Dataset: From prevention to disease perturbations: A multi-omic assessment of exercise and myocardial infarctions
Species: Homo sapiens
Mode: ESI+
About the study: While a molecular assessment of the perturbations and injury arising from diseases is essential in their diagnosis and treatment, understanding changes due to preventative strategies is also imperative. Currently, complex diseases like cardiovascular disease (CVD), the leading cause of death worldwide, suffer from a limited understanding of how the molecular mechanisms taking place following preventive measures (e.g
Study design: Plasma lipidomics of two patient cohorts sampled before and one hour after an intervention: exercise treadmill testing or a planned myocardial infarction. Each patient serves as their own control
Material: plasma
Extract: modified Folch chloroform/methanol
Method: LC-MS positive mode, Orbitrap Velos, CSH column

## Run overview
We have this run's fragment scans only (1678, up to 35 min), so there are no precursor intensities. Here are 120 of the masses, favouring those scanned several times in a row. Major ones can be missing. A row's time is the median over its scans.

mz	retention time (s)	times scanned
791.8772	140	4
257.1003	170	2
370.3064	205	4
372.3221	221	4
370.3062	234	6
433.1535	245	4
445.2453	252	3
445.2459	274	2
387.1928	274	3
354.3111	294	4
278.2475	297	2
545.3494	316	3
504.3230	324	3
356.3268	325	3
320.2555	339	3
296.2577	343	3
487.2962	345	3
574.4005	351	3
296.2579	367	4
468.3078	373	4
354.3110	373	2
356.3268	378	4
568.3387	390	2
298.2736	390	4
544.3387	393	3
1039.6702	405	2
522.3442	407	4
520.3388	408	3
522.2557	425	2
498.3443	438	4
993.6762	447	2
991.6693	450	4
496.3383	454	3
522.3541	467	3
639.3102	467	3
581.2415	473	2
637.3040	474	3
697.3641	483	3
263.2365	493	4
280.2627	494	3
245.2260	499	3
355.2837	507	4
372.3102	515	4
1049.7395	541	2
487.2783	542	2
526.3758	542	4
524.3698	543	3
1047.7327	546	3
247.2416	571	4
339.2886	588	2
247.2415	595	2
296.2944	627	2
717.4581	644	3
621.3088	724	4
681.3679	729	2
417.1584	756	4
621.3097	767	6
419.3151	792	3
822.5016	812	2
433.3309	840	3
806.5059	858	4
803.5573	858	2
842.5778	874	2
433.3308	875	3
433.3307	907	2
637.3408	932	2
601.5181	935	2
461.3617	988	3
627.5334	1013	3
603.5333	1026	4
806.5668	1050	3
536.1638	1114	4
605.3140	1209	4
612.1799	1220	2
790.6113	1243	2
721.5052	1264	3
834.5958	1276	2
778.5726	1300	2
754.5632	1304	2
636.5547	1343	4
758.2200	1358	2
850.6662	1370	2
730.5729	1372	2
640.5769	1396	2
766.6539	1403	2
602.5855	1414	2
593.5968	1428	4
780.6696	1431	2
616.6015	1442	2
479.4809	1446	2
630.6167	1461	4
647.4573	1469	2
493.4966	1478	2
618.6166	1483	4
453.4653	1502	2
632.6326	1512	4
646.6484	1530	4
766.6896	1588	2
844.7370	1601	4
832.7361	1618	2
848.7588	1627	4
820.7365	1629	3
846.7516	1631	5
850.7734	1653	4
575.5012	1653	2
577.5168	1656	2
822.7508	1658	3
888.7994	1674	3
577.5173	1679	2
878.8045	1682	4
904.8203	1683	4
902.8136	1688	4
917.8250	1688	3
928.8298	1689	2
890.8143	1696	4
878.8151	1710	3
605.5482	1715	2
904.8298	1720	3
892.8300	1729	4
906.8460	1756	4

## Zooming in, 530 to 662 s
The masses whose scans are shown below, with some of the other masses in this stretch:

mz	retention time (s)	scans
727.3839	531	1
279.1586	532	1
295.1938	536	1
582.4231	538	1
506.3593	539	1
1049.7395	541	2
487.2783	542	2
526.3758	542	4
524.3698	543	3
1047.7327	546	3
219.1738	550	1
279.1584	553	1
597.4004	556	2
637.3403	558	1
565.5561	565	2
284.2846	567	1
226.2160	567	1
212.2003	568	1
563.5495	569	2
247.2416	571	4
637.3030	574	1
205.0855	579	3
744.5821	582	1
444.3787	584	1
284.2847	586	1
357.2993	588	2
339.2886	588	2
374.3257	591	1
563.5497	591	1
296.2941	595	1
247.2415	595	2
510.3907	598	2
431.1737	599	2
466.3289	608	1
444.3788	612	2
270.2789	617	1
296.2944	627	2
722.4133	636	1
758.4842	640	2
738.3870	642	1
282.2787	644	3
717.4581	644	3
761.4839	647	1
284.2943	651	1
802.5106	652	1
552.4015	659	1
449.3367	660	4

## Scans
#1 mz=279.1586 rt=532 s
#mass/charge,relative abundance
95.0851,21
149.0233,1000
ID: C16H23O4+; most likely C16H22O4 as [M+H]+. No structure assigned. Class: Benzene and substituted derivatives.
Annotated peaks:
  149.0233 = C8H5O3+

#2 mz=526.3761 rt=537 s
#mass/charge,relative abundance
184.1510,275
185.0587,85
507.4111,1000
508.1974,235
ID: Ion formula probably C26H55NO7P+. What was isolated is the M+2 isotope of that ion.

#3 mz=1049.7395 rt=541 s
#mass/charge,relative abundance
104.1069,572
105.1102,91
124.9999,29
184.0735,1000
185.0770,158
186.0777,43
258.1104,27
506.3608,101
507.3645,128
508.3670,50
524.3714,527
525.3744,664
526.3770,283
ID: Ion formula probably C52H109N2O14P2+. What was isolated is the M+2 isotope of that ion.

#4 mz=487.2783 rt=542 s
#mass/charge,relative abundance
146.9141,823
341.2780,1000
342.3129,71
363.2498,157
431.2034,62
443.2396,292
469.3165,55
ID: Ion formula probably C23H45NaO7P+. This scan alone may not settle the call.

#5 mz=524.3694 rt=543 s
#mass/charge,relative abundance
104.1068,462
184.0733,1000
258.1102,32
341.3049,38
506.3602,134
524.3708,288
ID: Fragments are those of a lysophosphatidylcholine. Mass fits LPC 18:0, C26H54NO7P, as [M+H]+.
Annotated peaks:
  104.1068 = C5H14NO+
  184.0733 = C5H15NO4P+
  506.3602 = C26H53NO6P+
  524.3708 = C26H55NO7P+ precursor

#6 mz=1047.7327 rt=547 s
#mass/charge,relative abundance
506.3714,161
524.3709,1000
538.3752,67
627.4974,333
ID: Appears at about the same time as scan 5, and together they fit one molecule, C26H54NO7P, as [M+H]+ there and [2M+H]+ here. So this ion is probably C52H109N2O14P2+.

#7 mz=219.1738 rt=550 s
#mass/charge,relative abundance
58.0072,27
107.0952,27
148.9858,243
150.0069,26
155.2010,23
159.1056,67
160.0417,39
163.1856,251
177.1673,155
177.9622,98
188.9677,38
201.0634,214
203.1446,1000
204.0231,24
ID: Ion formula probably C15H23O+. This scan alone may not settle the call.

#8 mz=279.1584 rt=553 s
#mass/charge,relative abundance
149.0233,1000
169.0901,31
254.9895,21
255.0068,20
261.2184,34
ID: C16H23O4+; most likely C16H22O4 as [M+H]+. No structure assigned. Class: Benzene and substituted derivatives.
Annotated peaks:
  149.0233 = C8H5O3+
Possible structures for C16H22O4 [M+H]+ (probability):
  Dibutyl phthalate, CCCCOC(=O)c1ccccc1C(=O)OCCCC: 0.27
  Diisobutyl phthalate, CC(C)COC(=O)c1ccccc1C(=O)OCC(C)C: 0.09
  Octyl hydrogen phthalate, CCCCCCCCOC(=O)c1ccccc1C(=O)O: 0.07
  other: 0.57

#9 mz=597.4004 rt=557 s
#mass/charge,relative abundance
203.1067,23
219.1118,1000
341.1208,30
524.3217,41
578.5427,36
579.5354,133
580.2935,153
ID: [M+NH4]+ of C34H49N3O5; best candidate, uncertain: Cn1c(=O)n(Cc2cc(C(C)(C)C)c(O)c(C(C)(C)C)c2)c(=O)n(Cc2cc(C(C)(C)C)c(O)c(C(C)(C)C)c2)c1=O. This ion alone may not settle the call.
Annotated peaks:
  219.1118 = C12H15N2O2+

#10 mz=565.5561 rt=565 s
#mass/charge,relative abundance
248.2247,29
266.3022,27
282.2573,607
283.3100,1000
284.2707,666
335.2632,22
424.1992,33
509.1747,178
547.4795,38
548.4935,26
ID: Ion formula probably C36H71N2O2+. What was isolated is the M+2 isotope of that ion.

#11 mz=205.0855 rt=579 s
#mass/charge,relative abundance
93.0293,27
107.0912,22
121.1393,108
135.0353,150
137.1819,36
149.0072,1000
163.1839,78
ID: Ion formula probably C12H13O3+. This scan alone may not settle the call. Some main peaks are unassigned, so the spectrum may be mixed.

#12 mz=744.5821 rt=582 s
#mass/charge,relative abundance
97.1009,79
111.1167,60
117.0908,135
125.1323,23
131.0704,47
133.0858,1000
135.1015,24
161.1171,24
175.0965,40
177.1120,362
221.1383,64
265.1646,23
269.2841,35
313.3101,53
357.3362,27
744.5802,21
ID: [M+NH4]+ of C38H78O12; a weak lead is CCCCCCCCCCCCCCCCOCCOCCOCCOCCOCCOCCOCCOCCOCCOCCOCCO or something close to it. Class: Organooxygen compounds.
Annotated peaks:
  97.1009 = C7H13+
  111.1167 = C8H15+
  117.0908 = C6H13O2+
  131.0704 = C6H11O3+
  133.0858 = C6H13O3+
  177.1120 = C8H17O4+
  221.1383 = C10H21O5+
  313.3101 = C20H41O2+
  744.5802 = C38H82NO12+ precursor

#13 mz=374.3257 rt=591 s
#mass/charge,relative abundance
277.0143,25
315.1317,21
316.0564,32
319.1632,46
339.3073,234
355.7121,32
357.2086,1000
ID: Ion formula probably C21H44NO4+. This ion alone may not settle the call. Some main peaks are unassigned, so the spectrum may be mixed.

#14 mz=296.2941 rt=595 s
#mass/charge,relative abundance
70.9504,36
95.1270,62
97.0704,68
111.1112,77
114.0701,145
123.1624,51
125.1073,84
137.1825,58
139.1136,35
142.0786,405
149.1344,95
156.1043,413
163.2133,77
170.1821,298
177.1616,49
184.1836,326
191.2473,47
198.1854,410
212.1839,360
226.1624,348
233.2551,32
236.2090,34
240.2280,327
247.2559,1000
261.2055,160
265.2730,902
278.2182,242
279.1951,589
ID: Ion formula probably C19H38NO+. This scan alone may not settle the call. Some main peaks are unassigned, so the spectrum may be mixed.

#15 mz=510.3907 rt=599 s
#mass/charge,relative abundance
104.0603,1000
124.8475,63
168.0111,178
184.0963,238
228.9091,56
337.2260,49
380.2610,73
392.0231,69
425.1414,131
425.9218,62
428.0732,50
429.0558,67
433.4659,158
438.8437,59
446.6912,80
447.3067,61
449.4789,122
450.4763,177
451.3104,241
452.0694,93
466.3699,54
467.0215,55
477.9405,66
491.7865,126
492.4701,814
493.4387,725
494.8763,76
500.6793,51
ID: Ion formula probably C26H57NO6P+.

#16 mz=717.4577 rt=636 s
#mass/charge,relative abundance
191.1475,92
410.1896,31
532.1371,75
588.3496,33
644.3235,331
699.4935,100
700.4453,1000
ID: Ion formula probably C42H61N4O6+. This scan alone may not settle the call. Some main peaks are unassigned, so the spectrum may be mixed.

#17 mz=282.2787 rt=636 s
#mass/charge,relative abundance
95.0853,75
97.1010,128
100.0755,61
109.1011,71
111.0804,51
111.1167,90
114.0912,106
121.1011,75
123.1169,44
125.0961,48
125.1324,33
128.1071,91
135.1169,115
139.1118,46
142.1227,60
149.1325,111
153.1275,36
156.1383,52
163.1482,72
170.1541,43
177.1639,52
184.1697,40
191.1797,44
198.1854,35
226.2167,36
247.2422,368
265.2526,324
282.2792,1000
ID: A weak lead: FA 18:1 amide, C18H35NO, [M+H]+.
Annotated peaks:
  95.0853 = C7H11+
  97.1010 = C7H13+
  100.0755 = C5H10NO+
  109.1011 = C8H13+
  111.0804 = C7H11O+
  111.1167 = C8H15+
  114.0912 = C6H12NO+
  121.1011 = C9H13+
  123.1169 = C9H15+
  125.0961 = C8H13O+
  125.1324 = C9H17+
  128.1071 = C7H14NO+
  135.1169 = C10H15+
  139.1118 = C9H15O+
  142.1227 = C8H16NO+
  149.1325 = C11H17+
  153.1275 = C10H17O+
  156.1383 = C9H18NO+
  170.1541 = C10H20NO+
  184.1697 = C11H22NO+
  198.1854 = C12H24NO+
  226.2167 = C14H28NO+
  247.2422 = C18H31+
  265.2526 = C18H33O+
  282.2792 = C18H36NO+ precursor

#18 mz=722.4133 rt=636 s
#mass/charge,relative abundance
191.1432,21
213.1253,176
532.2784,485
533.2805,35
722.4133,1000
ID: [M+Na]+ of C42H57N3O6; best candidate, uncertain: Antioxidant TH-1790, Cc1cc(C(C)(C)C)c(O)c(C)c1Cn1c(=O)n(Cc2c(C)cc(C(C)(C)C)c(O)c2C)c(=O)n(Cc2c(C)cc(C(C)(C)C)c(O)c2C)c1=O. Class: Benzene and substituted derivatives.
Annotated peaks:
  191.1432 = C13H19O+
  213.1253 = C13H18NaO+
  722.4133 = C42H57N3NaO6+ precursor
Possible structures for C42H57N3O6 [M+Na]+ (probability):
  Antioxidant TH-1790, Cc1cc(C(C)(C)C)c(O)c(C)c1Cn1c(=O)n(Cc2c(C)cc(C(C)(C)C)c(O)c2C)c(=O)n(Cc2c(C)cc(C(C)(C)C)c(O)c2C)c1=O: 0.57
  CCc1cc(Cn2c(=O)n(Cc3cc(CC)c(O)c(C(C)(C)C)c3)c(=O)n(Cc3cc(CC)c(O)c(C(C)(C)C)c3)c2=O)cc(C(C)(C)C)c1O: 0.04
  CC(C)c1cc(Cn2c(=O)n(Cc3cc(C(C)C)c(O)c(C(C)C)c3)c(=O)n(Cc3cc(C(C)C)c(O)c(C(C)C)c3)c2=O)cc(C(C)C)c1O: 0.04
  other: 0.35

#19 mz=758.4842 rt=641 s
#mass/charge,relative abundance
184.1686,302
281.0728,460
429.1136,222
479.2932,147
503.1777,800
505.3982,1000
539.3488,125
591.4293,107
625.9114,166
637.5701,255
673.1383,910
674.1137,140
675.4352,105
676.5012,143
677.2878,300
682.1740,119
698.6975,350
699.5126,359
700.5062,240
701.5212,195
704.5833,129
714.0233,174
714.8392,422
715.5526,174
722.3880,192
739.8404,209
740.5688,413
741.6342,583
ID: Ion formula probably C44H64N5O6+. This ion alone may not settle the call. Some main peaks are unassigned, so the spectrum may be mixed.

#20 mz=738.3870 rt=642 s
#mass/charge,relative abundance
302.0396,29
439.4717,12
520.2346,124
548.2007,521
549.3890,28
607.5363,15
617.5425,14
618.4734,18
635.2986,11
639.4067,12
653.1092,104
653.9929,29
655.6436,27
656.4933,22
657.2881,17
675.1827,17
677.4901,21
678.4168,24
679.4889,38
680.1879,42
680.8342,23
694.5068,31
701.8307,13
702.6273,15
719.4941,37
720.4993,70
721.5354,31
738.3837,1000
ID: Ion formula probably C42H57KN3O6+. This ion alone may not settle the call.

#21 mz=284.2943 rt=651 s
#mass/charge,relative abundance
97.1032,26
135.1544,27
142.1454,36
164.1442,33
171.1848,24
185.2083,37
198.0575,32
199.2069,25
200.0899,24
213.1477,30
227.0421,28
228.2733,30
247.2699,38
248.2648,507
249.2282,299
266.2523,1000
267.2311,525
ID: Ion formula probably C18H38NO+. Some main peaks are unassigned, so the spectrum may be mixed.

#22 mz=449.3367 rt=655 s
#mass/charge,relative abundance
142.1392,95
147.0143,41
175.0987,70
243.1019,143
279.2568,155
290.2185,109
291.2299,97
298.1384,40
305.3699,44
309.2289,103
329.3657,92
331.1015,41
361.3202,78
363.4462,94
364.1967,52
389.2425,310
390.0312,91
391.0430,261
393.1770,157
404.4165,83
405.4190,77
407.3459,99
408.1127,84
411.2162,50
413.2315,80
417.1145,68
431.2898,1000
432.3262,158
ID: Ion formula probably C26H45N2O4+. This scan alone may not settle the call.

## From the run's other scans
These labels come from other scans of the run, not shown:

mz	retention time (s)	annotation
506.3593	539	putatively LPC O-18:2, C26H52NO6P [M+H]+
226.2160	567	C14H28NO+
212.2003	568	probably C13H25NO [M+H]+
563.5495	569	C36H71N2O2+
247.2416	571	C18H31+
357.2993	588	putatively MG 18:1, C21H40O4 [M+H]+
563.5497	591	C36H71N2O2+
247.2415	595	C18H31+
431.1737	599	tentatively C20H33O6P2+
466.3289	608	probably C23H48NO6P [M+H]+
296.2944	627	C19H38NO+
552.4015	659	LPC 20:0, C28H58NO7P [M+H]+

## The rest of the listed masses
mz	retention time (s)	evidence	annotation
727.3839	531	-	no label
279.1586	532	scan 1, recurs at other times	probably C16H22O4 [M+H]+ (perhaps background, or a peak's tail)
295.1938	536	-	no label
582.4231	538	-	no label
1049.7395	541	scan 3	perhaps an isotope peak of C52H109N2O14P2+
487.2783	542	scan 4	tentatively C23H45NaO7P+
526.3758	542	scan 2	perhaps an isotope peak of C26H55NO7P+
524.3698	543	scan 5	LPC 18:0, C26H54NO7P [M+H]+
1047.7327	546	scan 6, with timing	probably [2M+H]+ of the molecule that gives 524.3698 (LPC 18:0)
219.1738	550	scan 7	tentatively C15H23O+
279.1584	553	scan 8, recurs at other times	probably C16H22O4 [M+H]+ (perhaps background, or a peak's tail)
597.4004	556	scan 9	tentatively Cn1c(=O)n(Cc2cc(C(C)(C)C)c(O)c(C(C)(C)C)c2)c(=O)n(Cc2cc(C(C)(C)C)c(O)c(C(C)(C)C)c2)c1=O, C34H49N3O5 [M+NH4]+, usually a lab contaminant
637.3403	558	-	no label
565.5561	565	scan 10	perhaps an isotope peak of C36H71N2O2+
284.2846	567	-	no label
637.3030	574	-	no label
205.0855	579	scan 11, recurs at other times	tentatively C12H13O3+ (the spectrum may be mixed) (perhaps background, or a peak's tail)
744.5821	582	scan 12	tentatively CCCCCCCCCCCCCCCCOCCOCCOCCOCCOCCOCCOCCOCCOCCOCCOCCO or an isomer, C38H78O12 [M+NH4]+, usually a lab contaminant
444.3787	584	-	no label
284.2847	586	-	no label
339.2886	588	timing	probably [M+H-H2O]+ of the molecule that gives 357.2993 (putatively MG 18:1)
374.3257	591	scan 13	tentatively C21H44NO4+ (the spectrum may be mixed)
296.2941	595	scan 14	tentatively C19H38NO+ (the spectrum may be mixed)
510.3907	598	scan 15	tentatively C26H57NO6P+
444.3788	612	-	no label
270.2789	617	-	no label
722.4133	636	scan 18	tentatively Antioxidant TH-1790, C42H57N3O6 [M+Na]+, usually a lab contaminant
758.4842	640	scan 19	tentatively C44H64N5O6+ (the spectrum may be mixed)
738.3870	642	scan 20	tentatively C42H57KN3O6+
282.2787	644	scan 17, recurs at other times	tentatively FA 18:1 amide, C18H35NO [M+H]+, usually a lab contaminant (perhaps background, or a peak's tail)
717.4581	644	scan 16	tentatively C42H61N4O6+ (the spectrum may be mixed)
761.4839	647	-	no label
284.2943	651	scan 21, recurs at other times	tentatively C18H38NO+ (the spectrum may be mixed) (perhaps background, or a peak's tail)
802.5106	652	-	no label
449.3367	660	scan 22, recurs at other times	tentatively C26H45N2O4+ (perhaps background, or a peak's tail)

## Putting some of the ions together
- At 543 s, 2 masses probably come from one molecule, LPC 18:0 (C26H54NO7P): 524.3698 [M+H]+ and 1047.7327 [2M+H]+.
- At 588 s, 2 masses probably come from one molecule, putatively MG 18:1 (C21H40O4): 357.2993 [M+H]+ and 339.2886 [M+H-H2O]+.